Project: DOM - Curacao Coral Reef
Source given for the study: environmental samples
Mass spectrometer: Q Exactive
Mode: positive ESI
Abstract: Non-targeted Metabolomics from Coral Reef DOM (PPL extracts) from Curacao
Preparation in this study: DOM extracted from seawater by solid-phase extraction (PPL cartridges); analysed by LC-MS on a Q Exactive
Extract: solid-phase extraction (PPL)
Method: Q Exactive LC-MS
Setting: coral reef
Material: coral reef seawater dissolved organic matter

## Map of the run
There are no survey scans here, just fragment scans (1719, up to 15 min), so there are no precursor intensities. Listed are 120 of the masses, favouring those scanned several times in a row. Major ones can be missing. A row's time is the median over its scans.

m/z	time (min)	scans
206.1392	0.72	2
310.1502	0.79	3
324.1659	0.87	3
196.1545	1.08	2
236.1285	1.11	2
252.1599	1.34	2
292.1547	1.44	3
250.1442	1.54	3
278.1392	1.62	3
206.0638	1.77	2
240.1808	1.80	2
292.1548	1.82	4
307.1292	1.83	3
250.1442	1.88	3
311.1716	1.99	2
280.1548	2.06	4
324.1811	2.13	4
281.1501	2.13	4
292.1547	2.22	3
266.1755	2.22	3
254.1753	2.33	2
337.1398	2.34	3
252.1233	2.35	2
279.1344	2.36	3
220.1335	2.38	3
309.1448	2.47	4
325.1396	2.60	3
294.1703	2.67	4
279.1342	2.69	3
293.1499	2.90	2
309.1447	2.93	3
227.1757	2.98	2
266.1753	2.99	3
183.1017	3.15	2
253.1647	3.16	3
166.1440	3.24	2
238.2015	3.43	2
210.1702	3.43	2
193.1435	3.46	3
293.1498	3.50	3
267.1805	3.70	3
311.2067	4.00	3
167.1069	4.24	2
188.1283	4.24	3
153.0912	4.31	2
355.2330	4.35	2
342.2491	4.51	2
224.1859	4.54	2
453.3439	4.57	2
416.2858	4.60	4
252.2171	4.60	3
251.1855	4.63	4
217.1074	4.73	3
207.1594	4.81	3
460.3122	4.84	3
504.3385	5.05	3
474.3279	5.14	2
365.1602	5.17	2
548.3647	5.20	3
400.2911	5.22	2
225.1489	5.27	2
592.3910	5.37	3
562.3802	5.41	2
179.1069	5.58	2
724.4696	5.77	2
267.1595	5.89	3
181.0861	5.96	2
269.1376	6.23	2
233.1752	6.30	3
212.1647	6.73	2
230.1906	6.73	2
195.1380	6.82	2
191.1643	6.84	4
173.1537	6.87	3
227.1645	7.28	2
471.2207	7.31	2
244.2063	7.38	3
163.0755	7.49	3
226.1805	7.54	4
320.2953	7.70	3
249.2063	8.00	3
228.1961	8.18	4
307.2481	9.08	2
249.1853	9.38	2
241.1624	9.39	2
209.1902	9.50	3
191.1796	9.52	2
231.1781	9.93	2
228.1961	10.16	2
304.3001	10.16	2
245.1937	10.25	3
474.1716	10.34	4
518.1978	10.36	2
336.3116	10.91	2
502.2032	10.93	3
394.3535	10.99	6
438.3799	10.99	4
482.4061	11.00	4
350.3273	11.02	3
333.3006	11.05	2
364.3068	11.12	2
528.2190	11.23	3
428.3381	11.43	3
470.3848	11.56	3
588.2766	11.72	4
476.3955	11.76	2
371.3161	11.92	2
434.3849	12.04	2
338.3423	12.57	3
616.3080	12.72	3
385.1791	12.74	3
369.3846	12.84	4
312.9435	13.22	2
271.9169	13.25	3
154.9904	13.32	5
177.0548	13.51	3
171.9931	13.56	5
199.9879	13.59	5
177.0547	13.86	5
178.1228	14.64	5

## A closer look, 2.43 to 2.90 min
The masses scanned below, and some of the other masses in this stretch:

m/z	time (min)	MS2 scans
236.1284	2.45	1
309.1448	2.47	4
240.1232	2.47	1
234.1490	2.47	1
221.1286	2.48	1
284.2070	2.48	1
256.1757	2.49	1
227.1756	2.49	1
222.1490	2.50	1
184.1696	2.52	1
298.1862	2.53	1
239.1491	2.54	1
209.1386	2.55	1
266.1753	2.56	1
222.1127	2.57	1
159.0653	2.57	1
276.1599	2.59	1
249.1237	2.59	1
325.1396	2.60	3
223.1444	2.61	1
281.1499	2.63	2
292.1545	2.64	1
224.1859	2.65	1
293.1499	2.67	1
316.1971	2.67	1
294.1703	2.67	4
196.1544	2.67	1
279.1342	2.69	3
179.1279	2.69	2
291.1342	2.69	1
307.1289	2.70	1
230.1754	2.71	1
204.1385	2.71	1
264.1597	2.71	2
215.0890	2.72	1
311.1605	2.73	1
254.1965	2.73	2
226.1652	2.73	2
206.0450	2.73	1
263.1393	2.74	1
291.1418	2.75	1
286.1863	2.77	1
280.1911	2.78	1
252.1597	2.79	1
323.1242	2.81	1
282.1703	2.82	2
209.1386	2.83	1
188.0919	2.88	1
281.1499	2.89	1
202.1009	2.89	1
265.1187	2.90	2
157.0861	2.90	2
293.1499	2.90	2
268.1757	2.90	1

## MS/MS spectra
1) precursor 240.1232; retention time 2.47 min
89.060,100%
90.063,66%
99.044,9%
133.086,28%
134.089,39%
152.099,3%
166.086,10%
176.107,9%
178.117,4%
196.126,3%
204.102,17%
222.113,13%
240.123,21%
C12H18NO4+; most likely C12H17NO4 as [M+H]+. No structure assigned.
Peak assignments: 89.060 = C4H9O2+; 99.044 = C5H7O2+; 133.086 = C6H13O3+; 166.086 = C9H12NO2+ loss of C3H6O2; 176.107 = C11H14NO+ loss of CH2O2 + H2O; 204.102 = C12H14NO2+ loss of 2 H2O; 222.113 = C12H16NO3+ loss of H2O; 240.123 = C12H18NO4+ precursor

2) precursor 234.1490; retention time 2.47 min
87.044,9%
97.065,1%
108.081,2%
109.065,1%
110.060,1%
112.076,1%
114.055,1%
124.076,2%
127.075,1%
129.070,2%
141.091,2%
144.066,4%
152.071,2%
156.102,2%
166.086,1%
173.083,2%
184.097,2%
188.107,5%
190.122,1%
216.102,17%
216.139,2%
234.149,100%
Ion formula C14H20NO2+; adduct and structure open.
Peak assignments: 87.044 = C4H7O2+; 97.065 = C6H9O+; 108.081 = C7H10N+; 109.065 = C7H9O+; 110.060 = C6H8NO+; 112.076 = C6H10NO+; 114.055 = C5H8NO2+; 124.076 = C7H10NO+; 127.075 = C7H11O2+; 129.070 = C10H9+; 141.091 = C8H13O2+ loss of C6H7N; 152.071 = C8H10NO2+ loss of C6H10; 156.102 = C8H14NO2+ loss of C6H6; 166.086 = C9H12NO2+ loss of C5H8; 173.083 = C11H11NO+•; 188.107 = C12H14NO+ loss of C2H6O; 190.122 = C12H16NO+ loss of C2H4O; 216.139 = C14H18NO+ loss of H2O; 234.149 = C14H20NO2+ precursor

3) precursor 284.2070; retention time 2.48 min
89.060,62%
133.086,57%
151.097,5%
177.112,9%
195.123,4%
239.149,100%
[M+NH4]+ of C12H26O6; best candidate, uncertain: 3,6,9,12,15-Pentaoxaheptadecan-1-ol, CCOCCOCCOCCOCCOCCO. Class: Organooxygen compounds.
Peak assignments: 89.060 = C4H9O2+; 133.086 = C6H13O3+; 151.097 = C6H15O4+; 195.123 = C8H19O5+ loss of C4H11NO; 239.149 = C10H23O6+ loss of C2H7N
Candidates for C12H26O6 [M+NH4]+, with the chance of each: 3,6,9,12,15-Pentaoxaheptadecan-1-ol, CCOCCOCCOCCOCCOCCO, p=0.55; something else, p=0.45

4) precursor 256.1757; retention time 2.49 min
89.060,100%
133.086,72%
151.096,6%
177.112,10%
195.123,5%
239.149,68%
pentaethylene glycol, OCCOCCOCCOCCOCCO; C10H22O6, [M+NH4]+. No standard was run. Class: Organooxygen compounds.
Peak assignments: 89.060 = C4H9O2+ (piece *CCOCCO); 133.086 = C6H13O3+ (piece *CCOCCOCCO); 151.096 = C6H15O4+ (piece *OCCOCCOCCO); 177.112 = C8H17O4+ (piece *CCOCCOCCOCCO); 195.123 = C8H19O5+ (piece *OCCOCCOCCOCCO); 239.149 = C10H23O6+ loss of NH3
Candidates for C10H22O6 [M+NH4]+, with the chance of each: pentaethylene glycol, OCCOCCOCCOCCOCCO, p=0.91; something else, p=0.09

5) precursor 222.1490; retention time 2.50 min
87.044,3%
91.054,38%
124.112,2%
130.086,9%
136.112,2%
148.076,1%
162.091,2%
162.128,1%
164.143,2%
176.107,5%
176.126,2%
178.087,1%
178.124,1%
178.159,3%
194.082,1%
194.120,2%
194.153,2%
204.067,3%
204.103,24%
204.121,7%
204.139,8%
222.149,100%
Ion formula C13H20NO2+; adduct and structure open.
Peak assignments: 87.044 = C4H7O2+; 91.054 = C7H7+; 124.112 = C8H14N+ loss of C5H6O2; 130.086 = C6H12NO2+ loss of C7H8; 136.112 = C9H14N+ loss of C4H6O2; 162.091 = C10H12NO+ loss of C3H8O; 164.143 = C11H18N+ loss of C2H2O2; 176.107 = C11H14NO+ loss of C2H6O; 178.159 = C12H20N+ loss of CO2; 204.139 = C13H18NO+ loss of H2O; 222.149 = C13H20NO2+ precursor

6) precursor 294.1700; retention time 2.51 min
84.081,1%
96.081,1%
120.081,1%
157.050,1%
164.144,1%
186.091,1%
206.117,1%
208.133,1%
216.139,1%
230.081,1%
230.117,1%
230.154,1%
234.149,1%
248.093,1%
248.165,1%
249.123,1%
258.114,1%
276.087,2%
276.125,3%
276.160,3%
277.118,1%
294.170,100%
Ion formula probably C16H24NO4+.
Peak assignments: 84.081 = C5H10N+; 96.081 = C6H10N+; 120.081 = C8H10N+; 157.050 = C7H9O4+; 164.144 = C11H18N+; 206.117 = C12H16NO2+ loss of C4H8O2; 208.133 = C12H18NO2+ loss of C4H6O2; 216.139 = C14H18NO+ loss of C2H6O3; 230.117 = C14H16NO2+; 230.154 = C15H20NO+ loss of CH2O2 + H2O; 234.149 = C14H20NO2+ loss of C2H4O2; 248.165 = C15H22NO2+ loss of CH2O2; 276.160 = C16H22NO3+ loss of H2O; 294.170 = C16H24NO4+ precursor

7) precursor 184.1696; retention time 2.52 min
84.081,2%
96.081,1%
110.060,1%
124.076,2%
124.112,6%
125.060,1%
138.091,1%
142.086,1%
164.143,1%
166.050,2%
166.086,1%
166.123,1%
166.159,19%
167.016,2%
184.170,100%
C11H22NO+; most likely C11H21NO as [M+H]+. No structure assigned.
Peak assignments: 84.081 = C5H10N+; 124.112 = C8H14N+ loss of C3H8O; 166.159 = C11H20N+ loss of H2O; 184.170 = C11H22NO+ precursor

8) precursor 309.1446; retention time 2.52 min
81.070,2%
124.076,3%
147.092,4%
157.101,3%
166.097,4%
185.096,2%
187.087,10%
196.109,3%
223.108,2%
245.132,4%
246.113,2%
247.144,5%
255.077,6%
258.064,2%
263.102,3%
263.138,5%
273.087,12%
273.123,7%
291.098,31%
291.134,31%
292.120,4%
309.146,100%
Ion formula C15H21N2O5+; adduct and structure open.

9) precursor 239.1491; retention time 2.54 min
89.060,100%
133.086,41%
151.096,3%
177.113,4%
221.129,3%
Elutes with scan 4, and together they fit one molecule, C10H22O6, as [M+NH4]+ there and [M+H]+ here. So this ion is probably C10H23O6+.
Peak assignments: 89.060 = C4H9O2+; 133.086 = C6H13O3+

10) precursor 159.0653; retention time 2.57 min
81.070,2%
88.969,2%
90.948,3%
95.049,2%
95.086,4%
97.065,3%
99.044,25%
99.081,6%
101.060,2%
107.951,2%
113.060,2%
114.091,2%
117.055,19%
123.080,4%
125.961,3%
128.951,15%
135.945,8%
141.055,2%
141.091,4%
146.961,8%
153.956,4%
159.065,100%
C7H11O4+; most likely C7H10O4 as [M+H]+. No structure assigned.
Peak assignments: 81.070 = C6H9+ loss of CH2O4; 95.049 = C6H7O+ loss of CH2O2 + H2O; 97.065 = C6H9O+ loss of CH2O3; 99.044 = C5H7O2+ loss of C2H4O2; 101.060 = C5H9O2+ loss of C2H2O2; 113.060 = C6H9O2+ loss of CH2O2; 117.055 = C5H9O3+ loss of C2H2O; 141.055 = C7H9O3+ loss of H2O; 159.065 = C7H11O4+ precursor

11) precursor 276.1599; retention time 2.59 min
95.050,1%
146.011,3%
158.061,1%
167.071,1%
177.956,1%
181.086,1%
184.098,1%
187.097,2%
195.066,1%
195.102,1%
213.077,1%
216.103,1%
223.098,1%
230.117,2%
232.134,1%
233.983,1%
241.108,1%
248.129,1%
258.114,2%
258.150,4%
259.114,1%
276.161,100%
C16H22NO3+; most likely C16H21NO3 as [M+H]+. No structure assigned.

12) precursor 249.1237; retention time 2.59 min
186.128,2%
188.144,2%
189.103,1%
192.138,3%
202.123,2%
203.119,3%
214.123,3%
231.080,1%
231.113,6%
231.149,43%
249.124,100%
Ion formula C13H17N2O3+; adduct and structure open.

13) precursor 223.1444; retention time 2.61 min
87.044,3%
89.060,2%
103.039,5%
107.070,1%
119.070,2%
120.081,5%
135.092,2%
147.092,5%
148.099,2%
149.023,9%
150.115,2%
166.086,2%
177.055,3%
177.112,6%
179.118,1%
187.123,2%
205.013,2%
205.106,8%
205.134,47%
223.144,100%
Ion formula C12H19N2O2+; adduct and structure open.
Peak assignments: 87.044 = C4H7O2+; 120.081 = C8H10N+; 147.092 = C9H11N2+ loss of C3H8O2; 166.086 = C9H12NO2+ loss of C3H7N; 187.123 = C12H15N2+ loss of 2 H2O; 205.134 = C12H17N2O+ loss of H2O; 223.144 = C12H19N2O2+ precursor

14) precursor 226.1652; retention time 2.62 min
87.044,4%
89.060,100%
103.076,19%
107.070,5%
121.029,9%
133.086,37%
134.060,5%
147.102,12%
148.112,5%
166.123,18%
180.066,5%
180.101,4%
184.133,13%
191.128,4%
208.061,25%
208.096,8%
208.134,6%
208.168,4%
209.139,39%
[M+NH4]+ of C9H20O5; best candidate, uncertain: COCCOCCOCCOCCO. Class: Organooxygen compounds.
Peak assignments: 87.044 = C4H7O2+; 89.060 = C4H9O2+; 103.076 = C5H11O2+; 107.070 = C4H11O3+; 133.086 = C6H13O3+; 147.102 = C7H15O3+; 209.139 = C9H21O5+ loss of NH3
Candidates for C9H20O5 [M+NH4]+, with the chance of each: COCCOCCOCCOCCO, p=0.66; something else, p=0.34

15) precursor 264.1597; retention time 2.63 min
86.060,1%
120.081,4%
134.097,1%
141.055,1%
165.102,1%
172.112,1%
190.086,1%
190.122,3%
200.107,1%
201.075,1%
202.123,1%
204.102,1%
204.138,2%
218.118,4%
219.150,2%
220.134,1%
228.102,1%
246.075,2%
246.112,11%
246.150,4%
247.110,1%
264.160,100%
Ion formula C15H22NO3+; adduct and structure open.

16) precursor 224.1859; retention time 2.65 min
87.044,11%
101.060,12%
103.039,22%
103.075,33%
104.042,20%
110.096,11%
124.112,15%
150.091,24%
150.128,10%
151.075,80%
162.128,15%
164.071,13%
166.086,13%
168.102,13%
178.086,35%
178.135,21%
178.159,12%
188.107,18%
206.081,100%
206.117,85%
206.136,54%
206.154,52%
Ion formula probably C10H26NO4+. The call may need more than this one scan.

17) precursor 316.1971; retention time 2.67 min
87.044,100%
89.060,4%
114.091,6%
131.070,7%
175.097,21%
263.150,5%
Ion formula probably C12H30NO8+.
Peak assignments: 87.044 = C4H7O2+; 89.060 = C4H9O2+; 131.070 = C6H11O3+; 263.150 = C12H23O6+ loss of 2 H2O + NH3

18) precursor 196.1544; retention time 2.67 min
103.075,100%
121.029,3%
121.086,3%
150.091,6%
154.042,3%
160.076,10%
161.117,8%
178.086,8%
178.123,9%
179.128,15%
C8H22NO4+; most likely C8H18O4 as [M+NH4]+. No structure assigned.
Peak assignments: 103.075 = C5H11O2+; 161.117 = C8H17O3+ loss of H2O + NH3; 179.128 = C8H19O4+ loss of NH3
Candidates for C8H18O4 [M+NH4]+, with the chance of each: 2-(2-(2-ethoxyethoxy)ethoxy)ethanol, COCCOCCOCCOC, p=0.08; 3-[3-(2-hydroxyethoxy)propoxy]propan-1-ol, OCCCOCCCOCCO, p=0.03; 1-[1-(2-hydroxyethoxy)propan-2-yloxy]propan-2-ol, CC(O)COC(C)COCCO (in silico), p=0.03; something else, p=0.86

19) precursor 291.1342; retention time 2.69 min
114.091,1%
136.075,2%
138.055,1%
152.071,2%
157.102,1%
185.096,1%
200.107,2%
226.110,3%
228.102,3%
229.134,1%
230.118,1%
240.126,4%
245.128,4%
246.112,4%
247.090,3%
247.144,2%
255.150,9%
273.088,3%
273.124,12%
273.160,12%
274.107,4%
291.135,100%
Ion formula probably C15H19N2O4+.
Peak assignments: 114.091 = C6H12NO+; 136.075 = C8H10NO+; 138.055 = C7H8NO2+; 152.071 = C8H10NO2+; 157.102 = C12H13+; 185.096 = C13H13O+; 200.107 = C13H14NO+ loss of C2H5NO3; 226.110 = C14H14N2O+•; 228.102 = C14H14NO2+ loss of CH5NO2; 229.134 = C14H17N2O+ loss of CH2O3; 230.118 = C14H16NO2+ loss of CH3NO2; 245.128 = C14H17N2O2+ loss of CH2O2; 246.112 = C14H16NO3+ loss of CH3NO; 247.144 = C14H19N2O2+ loss of CO2; 273.124 = C15H17N2O3+ loss of H2O; 274.107 = C15H16NO4+ loss of NH3; 291.135 = C15H19N2O4+ precursor

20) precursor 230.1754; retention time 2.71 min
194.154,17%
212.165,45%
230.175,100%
C12H24NO3+; most likely C12H23NO3 as [M+H]+. No structure assigned.
Peak assignments: 194.154 = C12H20NO+ loss of 2 H2O; 212.165 = C12H22NO2+ loss of H2O; 230.175 = C12H24NO3+ precursor

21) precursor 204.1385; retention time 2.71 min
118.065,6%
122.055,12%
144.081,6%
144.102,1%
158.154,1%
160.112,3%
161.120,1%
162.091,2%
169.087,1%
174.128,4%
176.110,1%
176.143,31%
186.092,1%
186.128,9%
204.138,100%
Ion formula C13H18NO+; adduct and structure open.
Peak assignments: 118.065 = C8H8N+ loss of C5H10O; 144.081 = C10H10N+ loss of C3H8O; 160.112 = C11H14N+ loss of C2H4O; 162.091 = C10H12NO+ loss of C3H6; 174.128 = C12H16N+ loss of CH2O; 176.143 = C12H18N+ loss of CO; 186.128 = C13H16N+ loss of H2O; 204.138 = C13H18NO+ precursor

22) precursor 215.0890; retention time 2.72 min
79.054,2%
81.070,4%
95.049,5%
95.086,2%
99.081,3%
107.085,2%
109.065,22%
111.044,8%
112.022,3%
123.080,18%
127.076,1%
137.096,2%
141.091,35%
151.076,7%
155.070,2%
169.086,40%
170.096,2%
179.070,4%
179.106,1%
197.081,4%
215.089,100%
Ion formula probably C8H16NaO5+. The call may need more than this one scan.
Peak assignments: 79.054 = C6H7+; 81.070 = C6H9+; 95.049 = C6H7O+; 95.086 = C7H11+; 99.081 = C6H11O+; 107.085 = C8H11+; 109.065 = C7H9O+; 111.044 = C6H7O2+; 123.080 = C8H11O+; 141.091 = C8H13O2+; 155.070 = C8H11O3+; 215.089 = C8H16NaO5+ precursor

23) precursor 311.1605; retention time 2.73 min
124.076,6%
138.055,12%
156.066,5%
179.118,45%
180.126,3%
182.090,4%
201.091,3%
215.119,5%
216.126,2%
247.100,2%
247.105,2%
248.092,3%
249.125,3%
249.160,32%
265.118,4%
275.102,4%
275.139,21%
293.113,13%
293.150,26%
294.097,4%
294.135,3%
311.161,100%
Ion formula probably C15H23N2O5+.
Peak assignments: 124.076 = C7H10NO+; 138.055 = C7H8NO2+; 156.066 = C7H10NO3+; 179.118 = C10H15N2O+; 201.091 = C13H13O2+; 215.119 = C13H15N2O+; 248.092 = C13H14NO4+; 249.160 = C14H21N2O2+ loss of CH2O3; 265.118 = C13H17N2O4+ loss of C2H6O; 275.139 = C15H19N2O3+ loss of 2 H2O; 293.150 = C15H21N2O4+ loss of H2O; 294.135 = C15H20NO5+ loss of NH3; 311.161 = C15H23N2O5+ precursor

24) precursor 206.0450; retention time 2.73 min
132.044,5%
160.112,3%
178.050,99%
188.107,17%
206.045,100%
Ion formula probably C10H8NO4+. The call may need more than this one scan.
Peak assignments: 132.044 = C8H6NO+ loss of C2H2O3; 178.050 = C9H8NO3+ loss of CO; 206.045 = C10H8NO4+ precursor
Candidates for C10H7NO4 [M+H]+, with the chance of each: xanthurenic acid, O=C(O)c1cc(O)c2cccc(O)c2n1, p=0.36; 6-hydroxykynurenic acid, O=C(O)c1cc(=O)c2cc(O)ccc2[nH]1, p=0.03; something else, p=0.61

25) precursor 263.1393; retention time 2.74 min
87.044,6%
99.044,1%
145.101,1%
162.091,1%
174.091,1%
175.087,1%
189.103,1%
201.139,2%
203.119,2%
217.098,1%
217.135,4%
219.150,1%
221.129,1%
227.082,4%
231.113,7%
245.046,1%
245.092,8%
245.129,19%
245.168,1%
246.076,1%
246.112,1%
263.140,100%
Ion formula probably C14H19N2O3+.
Peak assignments: 87.044 = C4H7O2+; 99.044 = C5H7O2+; 145.101 = C11H13+; 162.091 = C10H12NO+; 174.091 = C11H12NO+ loss of C3H7NO2; 175.087 = C10H11N2O+ loss of C4H8O2; 189.103 = C11H13N2O+ loss of C3H6O2; 201.139 = C13H17N2+ loss of CH2O3; 217.098 = C12H13N2O2+ loss of C2H6O; 219.150 = C13H19N2O+ loss of CO2; 221.129 = C12H17N2O2+ loss of C2H2O; 231.113 = C13H15N2O2+ loss of CH4O; 245.129 = C14H17N2O2+ loss of H2O; 246.112 = C14H16NO3+ loss of NH3; 263.140 = C14H19N2O3+ precursor

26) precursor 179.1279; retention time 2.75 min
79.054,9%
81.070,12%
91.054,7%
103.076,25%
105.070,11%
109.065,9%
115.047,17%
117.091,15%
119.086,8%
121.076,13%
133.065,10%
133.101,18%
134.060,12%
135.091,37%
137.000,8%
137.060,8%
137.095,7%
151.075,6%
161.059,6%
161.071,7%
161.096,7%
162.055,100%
Appears at about the same time as scan 18, and together they fit one molecule, C8H18O4, as [M+NH4]+ there and [M+H]+ here. That would make the ion C8H19O4+.

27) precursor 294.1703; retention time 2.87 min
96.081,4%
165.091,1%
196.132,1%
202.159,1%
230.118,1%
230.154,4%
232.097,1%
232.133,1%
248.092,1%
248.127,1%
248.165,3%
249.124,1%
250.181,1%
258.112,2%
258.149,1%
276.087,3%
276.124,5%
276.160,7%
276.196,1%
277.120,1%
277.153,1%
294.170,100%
Ion formula C16H24NO4+; adduct and structure open.
Peak assignments: 96.081 = C6H10N+; 165.091 = C10H13O2+; 202.159 = C14H20N+ loss of C2H4O4; 230.118 = C14H16NO2+; 230.154 = C15H20NO+ loss of CH2O2 + H2O; 232.097 = C13H14NO3+; 232.133 = C14H18NO2+ loss of C2H6O2; 248.165 = C15H22NO2+ loss of CH2O2; 250.181 = C15H24NO2+ loss of CO2; 258.149 = C16H20NO2+ loss of 2 H2O; 276.160 = C16H22NO3+ loss of H2O; 294.170 = C16H24NO4+ precursor

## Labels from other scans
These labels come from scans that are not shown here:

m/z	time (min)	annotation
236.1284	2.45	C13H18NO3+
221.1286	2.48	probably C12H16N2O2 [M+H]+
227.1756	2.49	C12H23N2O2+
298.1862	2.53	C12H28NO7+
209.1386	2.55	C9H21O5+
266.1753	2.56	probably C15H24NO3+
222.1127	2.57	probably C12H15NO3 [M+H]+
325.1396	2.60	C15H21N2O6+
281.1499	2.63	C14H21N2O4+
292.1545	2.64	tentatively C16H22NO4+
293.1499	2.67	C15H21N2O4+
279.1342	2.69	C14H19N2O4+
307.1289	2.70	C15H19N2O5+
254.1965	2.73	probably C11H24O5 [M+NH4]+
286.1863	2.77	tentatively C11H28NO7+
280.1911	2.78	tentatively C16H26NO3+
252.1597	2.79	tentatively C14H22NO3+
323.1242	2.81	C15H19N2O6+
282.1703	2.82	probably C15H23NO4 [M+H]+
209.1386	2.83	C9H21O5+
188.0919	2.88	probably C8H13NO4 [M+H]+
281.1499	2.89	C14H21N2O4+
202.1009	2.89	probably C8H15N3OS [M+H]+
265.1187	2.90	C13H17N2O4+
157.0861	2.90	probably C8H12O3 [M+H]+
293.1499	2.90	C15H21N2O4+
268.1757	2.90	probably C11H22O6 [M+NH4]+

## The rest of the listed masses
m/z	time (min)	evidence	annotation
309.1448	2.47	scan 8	probably C15H21N2O5+
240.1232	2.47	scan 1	probably C12H17NO4 [M+H]+
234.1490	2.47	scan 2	C14H20NO2+
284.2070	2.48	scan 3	tentatively 3,6,9,12,15-Pentaoxaheptadecan-1-ol, C12H26O6 [M+NH4]+, usually a lab contaminant
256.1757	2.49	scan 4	pentaethylene glycol, C10H22O6 [M+NH4]+, usually a lab contaminant
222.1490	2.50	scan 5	C13H20NO2+
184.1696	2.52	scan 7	probably C11H21NO [M+H]+
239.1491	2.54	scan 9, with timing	probably [M+H]+ of the molecule that gives 256.1757 (pentaethylene glycol), usually a lab contaminant
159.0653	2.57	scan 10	probably C7H10O4 [M+H]+
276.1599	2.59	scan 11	probably C16H21NO3 [M+H]+
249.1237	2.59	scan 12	probably C13H17N2O3+
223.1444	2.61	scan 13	C12H19N2O2+
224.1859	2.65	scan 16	tentatively C10H26NO4+
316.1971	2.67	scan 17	tentatively C12H30NO8+
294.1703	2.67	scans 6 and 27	tentatively C16H24NO4+
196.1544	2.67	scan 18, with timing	probably [M+NH4]+ of the molecule that gives 179.1279 (C8H18O4)
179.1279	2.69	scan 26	probably C8H18O4 [M+H]+
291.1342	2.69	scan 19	tentatively C15H19N2O4+
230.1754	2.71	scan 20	probably C12H23NO3 [M+H]+
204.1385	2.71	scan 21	C13H18NO+
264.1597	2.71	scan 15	probably C15H22NO3+
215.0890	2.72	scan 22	tentatively C8H16NaO5+
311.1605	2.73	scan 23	tentatively C15H23N2O5+
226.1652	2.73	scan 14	tentatively COCCOCCOCCOCCO, C9H20O5 [M+NH4]+, usually a lab contaminant
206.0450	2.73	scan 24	tentatively C10H8NO4+
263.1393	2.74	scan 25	tentatively C14H19N2O3+
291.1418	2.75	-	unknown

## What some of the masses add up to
- At 2.49 min, 2 masses probably come from one molecule, pentaethylene glycol (C10H22O6), usually a lab contaminant: 256.1757 [M+NH4]+ and 239.1491 [M+H]+.
- At 2.69 min, 2 masses probably come from one molecule, C8H18O4: 179.1279 [M+H]+ and 196.1544 [M+NH4]+.